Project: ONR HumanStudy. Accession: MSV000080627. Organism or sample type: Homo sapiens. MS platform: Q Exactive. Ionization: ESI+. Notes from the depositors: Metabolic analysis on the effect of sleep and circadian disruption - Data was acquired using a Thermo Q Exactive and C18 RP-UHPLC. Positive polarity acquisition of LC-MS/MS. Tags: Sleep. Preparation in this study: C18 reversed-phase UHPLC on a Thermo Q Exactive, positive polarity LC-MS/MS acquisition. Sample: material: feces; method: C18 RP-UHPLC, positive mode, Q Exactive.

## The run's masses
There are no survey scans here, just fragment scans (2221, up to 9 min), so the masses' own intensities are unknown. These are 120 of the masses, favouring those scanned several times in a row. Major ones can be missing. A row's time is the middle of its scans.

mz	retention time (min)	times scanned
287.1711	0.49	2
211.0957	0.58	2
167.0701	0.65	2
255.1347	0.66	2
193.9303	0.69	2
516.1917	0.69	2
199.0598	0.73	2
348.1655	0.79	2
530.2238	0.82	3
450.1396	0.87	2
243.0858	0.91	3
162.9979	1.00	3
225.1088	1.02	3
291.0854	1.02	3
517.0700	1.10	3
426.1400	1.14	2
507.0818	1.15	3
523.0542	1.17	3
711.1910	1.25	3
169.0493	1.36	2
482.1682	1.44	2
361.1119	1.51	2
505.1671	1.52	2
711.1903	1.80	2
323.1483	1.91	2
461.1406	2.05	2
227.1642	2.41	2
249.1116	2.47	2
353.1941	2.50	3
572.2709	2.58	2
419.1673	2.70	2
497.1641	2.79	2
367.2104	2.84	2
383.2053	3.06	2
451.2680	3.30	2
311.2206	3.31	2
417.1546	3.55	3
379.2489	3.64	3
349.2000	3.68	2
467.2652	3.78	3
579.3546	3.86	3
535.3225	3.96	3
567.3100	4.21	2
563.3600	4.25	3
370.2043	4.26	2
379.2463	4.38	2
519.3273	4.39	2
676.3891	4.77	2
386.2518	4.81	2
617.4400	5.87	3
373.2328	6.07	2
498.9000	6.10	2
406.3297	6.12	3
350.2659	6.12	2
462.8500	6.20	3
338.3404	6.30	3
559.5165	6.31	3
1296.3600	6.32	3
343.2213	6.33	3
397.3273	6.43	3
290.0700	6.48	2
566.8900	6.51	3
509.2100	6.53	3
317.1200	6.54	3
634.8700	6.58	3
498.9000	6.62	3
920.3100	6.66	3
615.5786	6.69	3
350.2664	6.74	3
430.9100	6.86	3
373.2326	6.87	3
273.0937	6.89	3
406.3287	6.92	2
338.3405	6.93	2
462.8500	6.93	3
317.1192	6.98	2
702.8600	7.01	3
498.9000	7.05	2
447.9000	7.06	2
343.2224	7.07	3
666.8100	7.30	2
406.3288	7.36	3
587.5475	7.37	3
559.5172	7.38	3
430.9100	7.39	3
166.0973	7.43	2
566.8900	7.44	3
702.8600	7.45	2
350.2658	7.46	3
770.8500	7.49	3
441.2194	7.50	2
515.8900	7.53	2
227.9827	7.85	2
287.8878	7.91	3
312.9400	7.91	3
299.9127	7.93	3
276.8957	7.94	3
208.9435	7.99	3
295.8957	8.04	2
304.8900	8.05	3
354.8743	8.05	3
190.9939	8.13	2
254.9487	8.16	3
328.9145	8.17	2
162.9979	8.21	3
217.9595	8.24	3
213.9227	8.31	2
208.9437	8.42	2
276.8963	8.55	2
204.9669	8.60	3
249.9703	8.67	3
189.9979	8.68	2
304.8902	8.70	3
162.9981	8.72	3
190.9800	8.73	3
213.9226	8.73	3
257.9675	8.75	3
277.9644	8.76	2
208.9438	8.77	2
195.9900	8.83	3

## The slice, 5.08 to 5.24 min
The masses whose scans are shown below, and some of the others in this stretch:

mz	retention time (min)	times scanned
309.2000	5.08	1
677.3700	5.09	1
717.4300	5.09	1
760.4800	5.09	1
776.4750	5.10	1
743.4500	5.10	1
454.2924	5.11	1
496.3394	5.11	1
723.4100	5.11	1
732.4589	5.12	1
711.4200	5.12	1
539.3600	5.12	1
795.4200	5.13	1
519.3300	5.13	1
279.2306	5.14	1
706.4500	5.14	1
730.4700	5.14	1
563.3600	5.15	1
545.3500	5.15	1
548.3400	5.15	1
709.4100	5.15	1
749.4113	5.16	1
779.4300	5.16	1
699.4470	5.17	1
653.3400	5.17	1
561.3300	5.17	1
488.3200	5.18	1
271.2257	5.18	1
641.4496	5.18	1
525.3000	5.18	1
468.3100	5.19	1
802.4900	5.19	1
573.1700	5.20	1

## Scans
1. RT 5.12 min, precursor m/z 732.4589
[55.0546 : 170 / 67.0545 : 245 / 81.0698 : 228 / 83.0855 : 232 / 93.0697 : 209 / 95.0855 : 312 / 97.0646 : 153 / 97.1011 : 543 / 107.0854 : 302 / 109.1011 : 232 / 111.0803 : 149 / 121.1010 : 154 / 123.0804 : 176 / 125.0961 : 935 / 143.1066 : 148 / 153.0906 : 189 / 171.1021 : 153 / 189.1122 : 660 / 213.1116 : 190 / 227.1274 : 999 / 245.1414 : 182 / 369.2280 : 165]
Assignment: Small ions: 121.1010 C9H13+, 109.1011 C8H13+, 107.0854 C8H11+, 97.1011 C7H13+, 95.0855 C7H11+, 83.0855 C6H11+, 81.0698 C6H9+, 67.0545 C5H7+, 55.0546 C4H7+. Candidate ion formulas, none certain: C41H67NO8P+ 0.23. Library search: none.

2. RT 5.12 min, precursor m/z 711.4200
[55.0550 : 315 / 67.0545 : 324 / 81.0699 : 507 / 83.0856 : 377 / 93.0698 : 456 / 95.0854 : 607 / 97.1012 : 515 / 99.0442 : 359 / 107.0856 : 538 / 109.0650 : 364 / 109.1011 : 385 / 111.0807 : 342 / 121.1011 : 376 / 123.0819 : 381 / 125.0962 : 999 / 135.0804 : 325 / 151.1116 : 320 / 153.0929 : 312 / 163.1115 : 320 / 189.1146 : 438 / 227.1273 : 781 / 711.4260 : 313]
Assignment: Small ions: 123.0819 C8H11O+, 121.1011 C9H13+, 109.1011 C8H13+, 107.0856 C8H11+, 97.1012 C7H13+, 95.0854 C7H11+, 93.0698 C7H9+, 83.0856 C6H11+, 81.0699 C6H9+, 67.0545 C5H7+, 55.0550 C4H7+. Formula: undetermined. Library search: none.

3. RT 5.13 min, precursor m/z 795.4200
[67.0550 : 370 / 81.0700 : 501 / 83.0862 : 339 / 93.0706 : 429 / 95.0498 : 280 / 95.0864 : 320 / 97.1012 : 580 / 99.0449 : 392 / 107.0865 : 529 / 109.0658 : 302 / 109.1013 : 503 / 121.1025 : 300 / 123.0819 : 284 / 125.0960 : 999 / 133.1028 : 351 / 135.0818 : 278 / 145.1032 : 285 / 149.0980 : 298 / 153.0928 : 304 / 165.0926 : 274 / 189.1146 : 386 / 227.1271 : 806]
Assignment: Small ions: 123.0819 C8H11O+, 121.1025 C9H13+, 109.1013 C8H13+, 109.0658 C7H9O+, 107.0865 C8H11+, 97.1012 C7H13+, 95.0864 C7H11+, 93.0706 C7H9+, 83.0862 C6H11+, 81.0700 C6H9+, 67.0550 C5H7+. Formula: undetermined. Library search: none.

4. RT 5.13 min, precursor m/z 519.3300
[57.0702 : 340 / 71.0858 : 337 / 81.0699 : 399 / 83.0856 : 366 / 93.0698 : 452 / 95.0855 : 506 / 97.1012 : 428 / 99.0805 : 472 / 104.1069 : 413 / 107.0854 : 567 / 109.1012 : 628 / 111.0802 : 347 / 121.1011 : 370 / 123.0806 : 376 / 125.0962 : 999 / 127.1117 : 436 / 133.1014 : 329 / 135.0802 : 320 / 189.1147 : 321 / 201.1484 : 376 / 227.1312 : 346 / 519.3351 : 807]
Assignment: Tentative composition C30H47O7+. This spectrum alone may not be enough to confirm it. Confidence 0.60.
Assigned peaks:
m/z 57.0702 C4H9+
m/z 71.0858 C5H11+
m/z 81.0699 C6H9+
m/z 83.0856 C6H11+
m/z 93.0698 C7H9+
m/z 95.0855 C7H11+
m/z 97.1012 C7H13+
m/z 99.0805 C6H11O+
m/z 107.0854 C8H11+
m/z 109.1012 C8H13+
m/z 111.0802 C7H11O+
m/z 121.1011 C9H13+
m/z 123.0806 C8H11O+
m/z 125.0962 C8H13O+
m/z 127.1117 C8H15O+
m/z 133.1014 C10H13+
m/z 135.0802 C9H11O+
m/z 201.1484 C11H21O3+
m/z 519.3351 C30H47O7+ (precursor)

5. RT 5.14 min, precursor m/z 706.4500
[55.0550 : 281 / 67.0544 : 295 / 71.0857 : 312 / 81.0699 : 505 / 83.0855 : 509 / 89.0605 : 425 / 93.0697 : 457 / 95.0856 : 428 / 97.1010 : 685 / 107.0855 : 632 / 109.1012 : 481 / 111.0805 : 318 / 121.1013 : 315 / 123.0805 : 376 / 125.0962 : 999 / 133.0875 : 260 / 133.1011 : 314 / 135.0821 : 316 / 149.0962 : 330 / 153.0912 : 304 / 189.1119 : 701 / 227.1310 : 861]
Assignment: Small ions: 133.1011 C10H13+, 121.1013 C9H13+, 109.1012 C8H13+, 107.0855 C8H11+, 97.1010 C7H13+, 95.0856 C7H11+, 93.0697 C7H9+, 89.0605 C4H9O2+, 83.0855 C6H11+, 81.0699 C6H9+, 71.0857 C5H11+, 67.0544 C5H7+, 55.0550 C4H7+. Candidate ion formulas, none certain: C39H64NO10+ 0.14. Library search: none.

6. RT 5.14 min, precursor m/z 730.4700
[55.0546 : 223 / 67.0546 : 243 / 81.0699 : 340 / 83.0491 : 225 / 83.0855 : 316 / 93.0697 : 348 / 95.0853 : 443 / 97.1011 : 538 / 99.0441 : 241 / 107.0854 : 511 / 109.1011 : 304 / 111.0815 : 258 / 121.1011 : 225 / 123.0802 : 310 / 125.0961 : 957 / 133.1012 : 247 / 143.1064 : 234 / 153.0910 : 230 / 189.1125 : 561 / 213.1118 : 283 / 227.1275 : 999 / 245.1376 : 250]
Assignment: Tentative composition C36H69NNaO12+. Another ion of the same compound would help confirm this. Confidence 0.80.
Assigned peaks:
m/z 55.0546 C4H7+
m/z 67.0546 C5H7+
m/z 81.0699 C6H9+
m/z 83.0491 C5H7O+
m/z 83.0855 C6H11+
m/z 93.0697 C7H9+
m/z 95.0853 C7H11+
m/z 97.1011 C7H13+
m/z 99.0441 C5H7O2+
m/z 107.0854 C8H11+
m/z 109.1011 C8H13+
m/z 111.0815 C7H11O+
m/z 121.1011 C9H13+
m/z 123.0802 C8H11O+
m/z 125.0961 C8H13O+
m/z 133.1012 C10H13+
m/z 143.1064 C8H15O2+
m/z 153.0910 C9H13O2+
m/z 189.1125 C9H17O4+
m/z 213.1118 C11H17O4+

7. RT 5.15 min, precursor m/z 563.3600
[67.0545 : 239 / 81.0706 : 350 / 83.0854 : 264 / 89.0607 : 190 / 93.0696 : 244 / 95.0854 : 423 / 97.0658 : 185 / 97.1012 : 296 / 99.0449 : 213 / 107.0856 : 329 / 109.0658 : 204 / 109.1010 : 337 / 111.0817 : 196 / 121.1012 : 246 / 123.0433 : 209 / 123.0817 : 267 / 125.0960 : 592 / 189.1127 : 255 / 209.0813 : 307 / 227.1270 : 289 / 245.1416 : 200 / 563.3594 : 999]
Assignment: Small ions: 123.0817 C8H11O+, 121.1012 C9H13+, 111.0817 C7H11O+, 109.0658 C7H9O+, 107.0856 C8H11+, 97.1012 C7H13+, 97.0658 C6H9O+, 95.0854 C7H11+, 89.0607 C4H9O2+, 83.0854 C6H11+, 81.0706 C6H9+, 67.0545 C5H7+. Candidate ion formulas, none certain: C32H51O8+ 0.30. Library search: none.

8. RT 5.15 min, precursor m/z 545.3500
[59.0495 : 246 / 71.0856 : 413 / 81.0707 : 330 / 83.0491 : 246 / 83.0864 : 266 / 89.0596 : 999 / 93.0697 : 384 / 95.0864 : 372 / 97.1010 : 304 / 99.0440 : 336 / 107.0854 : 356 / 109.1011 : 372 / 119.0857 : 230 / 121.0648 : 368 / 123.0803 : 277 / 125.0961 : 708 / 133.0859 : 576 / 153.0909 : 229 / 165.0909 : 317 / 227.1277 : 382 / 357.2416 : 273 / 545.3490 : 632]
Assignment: Tentative composition C32H49O7+. A better scan would help confirm this. Confidence 0.56.
Assigned peaks:
m/z 59.0495 C3H7O+
m/z 71.0856 C5H11+
m/z 81.0707 C6H9+
m/z 83.0491 C5H7O+
m/z 83.0864 C6H11+
m/z 93.0697 C7H9+
m/z 95.0864 C7H11+
m/z 97.1010 C7H13+
m/z 99.0440 C5H7O2+
m/z 107.0854 C8H11+
m/z 109.1011 C8H13+
m/z 119.0857 C9H11+
m/z 121.0648 C8H9O+
m/z 123.0803 C8H11O+
m/z 125.0961 C8H13O+
m/z 153.0909 C9H13O2+
m/z 165.0909 C10H13O2+
m/z 227.1277 C12H19O4+
m/z 357.2416 C23H33O3+ loss of C9H16O4
m/z 545.3490 C32H49O7+ (precursor)

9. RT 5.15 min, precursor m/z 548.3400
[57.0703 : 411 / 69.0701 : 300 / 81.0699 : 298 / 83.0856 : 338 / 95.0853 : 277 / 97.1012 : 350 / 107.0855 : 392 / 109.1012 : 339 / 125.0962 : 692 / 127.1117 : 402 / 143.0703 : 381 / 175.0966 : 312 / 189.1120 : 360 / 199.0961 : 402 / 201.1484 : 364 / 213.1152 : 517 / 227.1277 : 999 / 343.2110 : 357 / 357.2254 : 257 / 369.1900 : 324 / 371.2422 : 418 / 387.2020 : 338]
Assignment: Tentative composition C27H50NO10+. Confidence 0.81.
Assigned peaks:
m/z 57.0703 C4H9+
m/z 69.0701 C5H9+
m/z 81.0699 C6H9+
m/z 83.0856 C6H11+
m/z 95.0853 C7H11+
m/z 97.1012 C7H13+
m/z 107.0855 C8H11+
m/z 109.1012 C8H13+
m/z 125.0962 C8H13O+
m/z 127.1117 C8H15O+
m/z 143.0703 C7H11O3+
m/z 175.0966 C8H15O4+
m/z 189.1120 C9H17O4+
m/z 199.0961 C10H15O4+
m/z 201.1484 C11H21O3+
m/z 227.1277 C12H19O4+
m/z 343.2110 C18H31O6+
m/z 357.2254 C19H33O6+ loss of C8H17NO4
m/z 371.2422 C20H35O6+ loss of C7H15NO4
m/z 387.2020 C19H31O8+ loss of C8H19NO2

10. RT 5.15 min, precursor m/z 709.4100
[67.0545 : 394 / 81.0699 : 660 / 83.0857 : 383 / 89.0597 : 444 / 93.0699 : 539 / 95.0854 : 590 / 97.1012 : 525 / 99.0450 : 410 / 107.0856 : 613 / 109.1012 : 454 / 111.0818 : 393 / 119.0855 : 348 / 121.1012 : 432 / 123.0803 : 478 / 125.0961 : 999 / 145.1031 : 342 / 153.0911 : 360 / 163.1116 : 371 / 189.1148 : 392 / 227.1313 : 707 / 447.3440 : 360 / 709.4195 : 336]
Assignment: Small ions: 121.1012 C9H13+, 119.0855 C9H11+, 111.0818 C7H11O+, 109.1012 C8H13+, 107.0856 C8H11+, 99.0450 C5H7O2+, 97.1012 C7H13+, 95.0854 C7H11+, 93.0699 C7H9+, 89.0597 C4H9O2+, 83.0857 C6H11+, 81.0699 C6H9+, 67.0545 C5H7+. Formula: undetermined. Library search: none.

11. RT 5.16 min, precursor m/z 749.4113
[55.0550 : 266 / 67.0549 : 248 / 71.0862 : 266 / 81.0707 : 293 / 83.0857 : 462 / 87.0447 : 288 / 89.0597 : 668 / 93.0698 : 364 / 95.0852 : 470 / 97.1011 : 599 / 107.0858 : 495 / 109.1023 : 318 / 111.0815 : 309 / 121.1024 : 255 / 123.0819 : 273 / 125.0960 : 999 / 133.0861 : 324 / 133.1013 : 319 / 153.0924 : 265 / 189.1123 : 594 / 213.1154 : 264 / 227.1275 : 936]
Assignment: Small ions: 153.0924 C9H13O2+, 133.1013 C10H13+, 123.0819 C8H11O+, 121.1024 C9H13+, 111.0815 C7H11O+, 109.1023 C8H13+, 107.0858 C8H11+, 97.1011 C7H13+, 93.0698 C7H9+, 89.0597 C4H9O2+, 87.0447 C4H7O2+, 83.0857 C6H11+, 81.0707 C6H9+, 71.0862 C5H11+, 67.0549 C5H7+, 55.0550 C4H7+. Candidate ion formulas, none certain: C40H61O13+ 0.20. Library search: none.

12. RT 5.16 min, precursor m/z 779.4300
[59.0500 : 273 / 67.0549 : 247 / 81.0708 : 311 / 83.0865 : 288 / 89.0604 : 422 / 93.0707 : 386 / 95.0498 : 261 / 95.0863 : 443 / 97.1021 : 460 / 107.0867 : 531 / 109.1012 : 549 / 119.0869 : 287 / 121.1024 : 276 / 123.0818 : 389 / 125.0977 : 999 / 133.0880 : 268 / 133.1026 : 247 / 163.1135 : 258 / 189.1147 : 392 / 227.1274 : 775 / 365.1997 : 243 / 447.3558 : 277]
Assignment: Small ions: 123.0818 C8H11O+, 121.1024 C9H13+, 109.1012 C8H13+, 107.0867 C8H11+, 97.1021 C7H13+, 95.0863 C7H11+, 93.0707 C7H9+, 89.0604 C4H9O2+, 83.0865 C6H11+, 81.0708 C6H9+, 67.0549 C5H7+, 59.0500 C3H7O+. Formula: undetermined. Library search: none.

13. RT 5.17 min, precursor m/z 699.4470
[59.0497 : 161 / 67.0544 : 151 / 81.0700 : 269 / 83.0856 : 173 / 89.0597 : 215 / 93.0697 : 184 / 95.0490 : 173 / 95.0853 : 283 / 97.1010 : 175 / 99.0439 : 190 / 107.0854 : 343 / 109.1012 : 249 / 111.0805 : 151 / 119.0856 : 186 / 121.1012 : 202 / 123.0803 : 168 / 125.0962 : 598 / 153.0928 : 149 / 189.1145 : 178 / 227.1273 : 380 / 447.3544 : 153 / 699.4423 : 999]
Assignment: Small ions: 121.1012 C9H13+, 119.0856 C9H11+, 109.1012 C8H13+, 107.0854 C8H11+, 97.1010 C7H13+, 89.0597 C4H9O2+, 83.0856 C6H11+, 81.0700 C6H9+, 67.0544 C5H7+, 59.0497 C3H7O+. Formula: undetermined. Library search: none.

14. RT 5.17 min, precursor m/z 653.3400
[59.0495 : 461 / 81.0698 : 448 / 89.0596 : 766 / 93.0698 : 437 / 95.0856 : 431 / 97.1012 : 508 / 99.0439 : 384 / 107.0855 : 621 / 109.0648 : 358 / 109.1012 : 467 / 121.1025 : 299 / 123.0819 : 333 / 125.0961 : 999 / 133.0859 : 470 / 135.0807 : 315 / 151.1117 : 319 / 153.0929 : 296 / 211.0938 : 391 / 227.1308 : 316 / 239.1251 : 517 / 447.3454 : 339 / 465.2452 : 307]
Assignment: Small ions: 123.0819 C8H11O+, 121.1025 C9H13+, 109.1012 C8H13+, 107.0855 C8H11+, 97.1012 C7H13+, 95.0856 C7H11+, 93.0698 C7H9+, 89.0596 C4H9O2+, 81.0698 C6H9+, 59.0495 C3H7O+. Formula: undetermined. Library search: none.

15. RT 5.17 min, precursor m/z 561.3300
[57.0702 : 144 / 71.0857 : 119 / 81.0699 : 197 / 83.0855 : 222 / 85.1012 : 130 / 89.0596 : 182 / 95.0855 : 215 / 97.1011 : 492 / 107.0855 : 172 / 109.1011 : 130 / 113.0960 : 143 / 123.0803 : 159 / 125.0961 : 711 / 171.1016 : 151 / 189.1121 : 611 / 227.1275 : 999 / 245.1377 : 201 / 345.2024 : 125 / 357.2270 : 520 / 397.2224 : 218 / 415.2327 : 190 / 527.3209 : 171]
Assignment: Small ions: 109.1011 C8H13+, 107.0855 C8H11+, 97.1011 C7H13+, 95.0855 C7H11+, 89.0596 C4H9O2+, 85.1012 C6H13+, 83.0855 C6H11+, 81.0699 C6H9+, 71.0857 C5H11+, 57.0702 C4H9+. Formula: undetermined. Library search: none.

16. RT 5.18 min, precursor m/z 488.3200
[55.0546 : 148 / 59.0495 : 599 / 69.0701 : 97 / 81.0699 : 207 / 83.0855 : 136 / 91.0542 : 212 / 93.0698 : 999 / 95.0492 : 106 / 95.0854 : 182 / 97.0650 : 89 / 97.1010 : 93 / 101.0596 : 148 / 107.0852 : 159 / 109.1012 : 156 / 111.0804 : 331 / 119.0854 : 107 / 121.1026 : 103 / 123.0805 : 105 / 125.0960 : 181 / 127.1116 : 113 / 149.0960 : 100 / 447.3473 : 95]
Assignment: Small ions: 121.1026 C9H13+, 109.1012 C8H13+, 97.1010 C7H13+, 95.0854 C7H11+, 93.0698 C7H9+, 91.0542 C7H7+, 83.0855 C6H11+, 81.0699 C6H9+, 69.0701 C5H9+, 59.0495 C3H7O+, 55.0546 C4H7+. Candidate ion formulas, none certain: C25H46NO8+ 0.31. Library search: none. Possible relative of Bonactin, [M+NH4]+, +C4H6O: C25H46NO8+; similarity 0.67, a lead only.

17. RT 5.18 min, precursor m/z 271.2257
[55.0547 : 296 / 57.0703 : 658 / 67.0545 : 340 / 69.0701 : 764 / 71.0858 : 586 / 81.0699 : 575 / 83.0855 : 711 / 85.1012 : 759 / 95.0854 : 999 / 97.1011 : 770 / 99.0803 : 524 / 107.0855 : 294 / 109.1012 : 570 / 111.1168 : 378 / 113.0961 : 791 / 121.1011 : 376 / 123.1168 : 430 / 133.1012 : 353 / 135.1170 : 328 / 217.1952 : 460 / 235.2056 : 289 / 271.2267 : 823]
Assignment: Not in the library, but it fragments like FA 18:2;O offset by -26.0157 = -C2H2. 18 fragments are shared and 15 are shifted. That gives C16H30O3 ([M+H]+). Most simply C2H2 fewer, position undetermined. The formula is firmer than the structure.
Assigned peaks:
m/z 55.0547 C4H7+
m/z 57.0703 C4H9+
m/z 67.0545 C5H7+
m/z 69.0701 C5H9+
m/z 71.0858 C5H11+
m/z 81.0699 C6H9+ loss of C10H22O3
m/z 83.0855 C6H11+ loss of C10H20O3
m/z 85.1012 C6H13+ loss of C10H18O3
m/z 95.0854 C7H11+ loss of C9H20O3
m/z 97.1011 C7H13+ loss of C9H18O3
m/z 99.0803 C6H11O+ loss of C10H20O2
m/z 107.0855 C8H11+
m/z 109.1012 C8H13+ loss of C8H18O3
m/z 111.1168 C8H15+ loss of C8H16O3
m/z 113.0961 C7H13O+ loss of C9H18O2
m/z 121.1011 C9H13+
m/z 123.1168 C9H15+ loss of C7H16O3
m/z 133.1012 C10H13+
m/z 135.1170 C10H15+
m/z 217.1952 C16H25+ loss of 3 H2O
m/z 235.2056 C16H27O+ loss of 2 H2O
m/z 271.2267 C16H31O3+ (precursor)

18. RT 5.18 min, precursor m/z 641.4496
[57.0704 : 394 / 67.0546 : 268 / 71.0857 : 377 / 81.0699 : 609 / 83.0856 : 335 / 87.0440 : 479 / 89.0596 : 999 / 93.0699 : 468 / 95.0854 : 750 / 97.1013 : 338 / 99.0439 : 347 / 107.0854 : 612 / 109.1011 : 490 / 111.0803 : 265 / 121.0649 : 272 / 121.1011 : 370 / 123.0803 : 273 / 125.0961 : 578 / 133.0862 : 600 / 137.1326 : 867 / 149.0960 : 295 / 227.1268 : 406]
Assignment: Small ions: 137.1326 C10H17+, 121.1011 C9H13+, 109.1011 C8H13+, 107.0854 C8H11+, 97.1013 C7H13+, 95.0854 C7H11+, 93.0699 C7H9+, 89.0596 C4H9O2+, 87.0440 C4H7O2+, 83.0856 C6H11+, 81.0699 C6H9+, 71.0857 C5H11+, 67.0546 C5H7+, 57.0704 C4H9+. Candidate ion formulas, none certain: C32H65O12+ 0.11. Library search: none.

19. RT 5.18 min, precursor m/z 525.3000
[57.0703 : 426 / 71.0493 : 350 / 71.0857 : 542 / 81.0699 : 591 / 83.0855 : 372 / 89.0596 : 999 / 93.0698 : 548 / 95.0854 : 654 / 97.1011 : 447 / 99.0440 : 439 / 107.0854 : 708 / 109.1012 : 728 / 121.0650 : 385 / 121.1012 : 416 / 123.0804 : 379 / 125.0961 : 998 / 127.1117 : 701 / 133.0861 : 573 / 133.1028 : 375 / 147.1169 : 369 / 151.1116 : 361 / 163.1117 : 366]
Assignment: Small ions: 147.1169 C11H15+, 121.1012 C9H13+, 109.1012 C8H13+, 107.0854 C8H11+, 97.1011 C7H13+, 93.0698 C7H9+, 89.0596 C4H9O2+, 83.0855 C6H11+, 81.0699 C6H9+, 71.0857 C5H11+, 57.0703 C4H9+. Formula: undetermined. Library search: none.

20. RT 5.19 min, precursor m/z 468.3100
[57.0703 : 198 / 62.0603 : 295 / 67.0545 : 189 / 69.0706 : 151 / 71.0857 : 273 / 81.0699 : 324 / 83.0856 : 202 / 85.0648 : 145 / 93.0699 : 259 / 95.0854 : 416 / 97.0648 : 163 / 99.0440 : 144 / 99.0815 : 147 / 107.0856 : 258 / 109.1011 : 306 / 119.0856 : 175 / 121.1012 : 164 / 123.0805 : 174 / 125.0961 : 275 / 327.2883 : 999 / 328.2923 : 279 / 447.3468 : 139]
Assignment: Level 3: LPE 17:0 | C22H46NO7P | [M+H]+.
Assigned peaks:
m/z 57.0703 C4H9+
m/z 62.0603 C2H8NO+
m/z 67.0545 C5H7+
m/z 69.0706 C5H9+
m/z 71.0857 C5H11+
m/z 81.0699 C6H9+
m/z 83.0856 C6H11+
m/z 85.0648 C5H9O+
m/z 93.0699 C7H9+
m/z 95.0854 C7H11+
m/z 97.0648 C6H9O+
m/z 99.0440 C5H7O2+
m/z 99.0815 C6H11O+
m/z 107.0856 C8H11+
m/z 109.1011 C8H13+
m/z 119.0856 C9H11+
m/z 121.1012 C9H13+
m/z 123.0805 C8H11O+
m/z 125.0961 C8H13O+
m/z 327.2883 C20H39O3+ loss of C2H8NO4P

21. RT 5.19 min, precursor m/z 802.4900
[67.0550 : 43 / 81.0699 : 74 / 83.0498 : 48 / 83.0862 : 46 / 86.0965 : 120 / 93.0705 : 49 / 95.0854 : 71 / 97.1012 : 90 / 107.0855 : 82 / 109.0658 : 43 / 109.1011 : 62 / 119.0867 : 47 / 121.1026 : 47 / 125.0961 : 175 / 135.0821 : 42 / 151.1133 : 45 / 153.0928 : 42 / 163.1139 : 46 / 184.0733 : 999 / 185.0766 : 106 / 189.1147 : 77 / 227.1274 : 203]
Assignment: Small ions: 109.1011 C8H13+, 107.0855 C8H11+, 97.1012 C7H13+, 95.0854 C7H11+, 86.0965 C5H12N+, 81.0699 C6H9+. Formula: undetermined. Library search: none.

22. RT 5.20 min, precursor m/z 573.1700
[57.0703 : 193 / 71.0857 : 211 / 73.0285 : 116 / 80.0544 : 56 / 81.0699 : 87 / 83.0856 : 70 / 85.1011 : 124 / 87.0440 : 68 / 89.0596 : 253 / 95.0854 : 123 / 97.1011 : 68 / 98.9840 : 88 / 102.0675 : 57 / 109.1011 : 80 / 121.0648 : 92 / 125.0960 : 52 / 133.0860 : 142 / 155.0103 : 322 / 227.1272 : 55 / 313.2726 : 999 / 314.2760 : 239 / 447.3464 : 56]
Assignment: Likely formula C30H30O10 ([M+Na]+, ion C30H30NaO10+). Another ion of the same compound would help confirm this. Confidence 0.72.
Assigned peaks:
m/z 57.0703 C4H9+
m/z 71.0857 C5H11+
m/z 73.0285 C3H5O2+
m/z 81.0699 C6H9+
m/z 83.0856 C6H11+
m/z 85.1011 C6H13+
m/z 87.0440 C4H7O2+
m/z 89.0596 C4H9O2+
m/z 95.0854 C7H11+
m/z 97.1011 C7H13+
m/z 109.1011 C8H13+
m/z 121.0648 C8H9O+
m/z 125.0960 C8H13O+
m/z 133.0860 C6H13O3+

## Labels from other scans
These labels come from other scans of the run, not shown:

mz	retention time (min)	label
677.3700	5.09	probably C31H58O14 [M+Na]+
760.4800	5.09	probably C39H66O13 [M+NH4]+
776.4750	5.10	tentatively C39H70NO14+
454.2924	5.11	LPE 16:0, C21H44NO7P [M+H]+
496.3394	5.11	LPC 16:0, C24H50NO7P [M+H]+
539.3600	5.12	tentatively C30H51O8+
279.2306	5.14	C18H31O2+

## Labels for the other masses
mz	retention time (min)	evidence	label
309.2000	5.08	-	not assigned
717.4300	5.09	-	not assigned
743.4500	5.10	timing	probably [M+H]+ of the molecule that gives 760.4800 (C39H66O13)
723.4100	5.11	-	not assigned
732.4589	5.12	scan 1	not assigned
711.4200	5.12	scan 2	not assigned
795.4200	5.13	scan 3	not assigned
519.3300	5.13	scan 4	tentatively C30H47O7+
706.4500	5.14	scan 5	not assigned
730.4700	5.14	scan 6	tentatively C36H69NNaO12+
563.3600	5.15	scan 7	not assigned
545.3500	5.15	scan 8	tentatively C32H49O7+
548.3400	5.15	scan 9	tentatively C27H50NO10+
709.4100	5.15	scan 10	not assigned
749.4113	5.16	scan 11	not assigned
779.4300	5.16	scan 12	not assigned
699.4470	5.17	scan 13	not assigned
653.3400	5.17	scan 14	not assigned
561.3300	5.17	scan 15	not assigned
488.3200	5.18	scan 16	not assigned
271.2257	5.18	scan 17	probably C16H30O3 [M+H]+
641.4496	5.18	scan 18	not assigned
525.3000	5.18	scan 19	not assigned
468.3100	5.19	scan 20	LPE 17:0, C22H46NO7P [M+H]+
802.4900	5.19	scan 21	not assigned
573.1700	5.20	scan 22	probably C30H30O10 [M+Na]+

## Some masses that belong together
- At 5.09 min, 2 masses probably come from one molecule, C39H66O13: 760.4800 [M+NH4]+ and 743.4500 [M+H]+.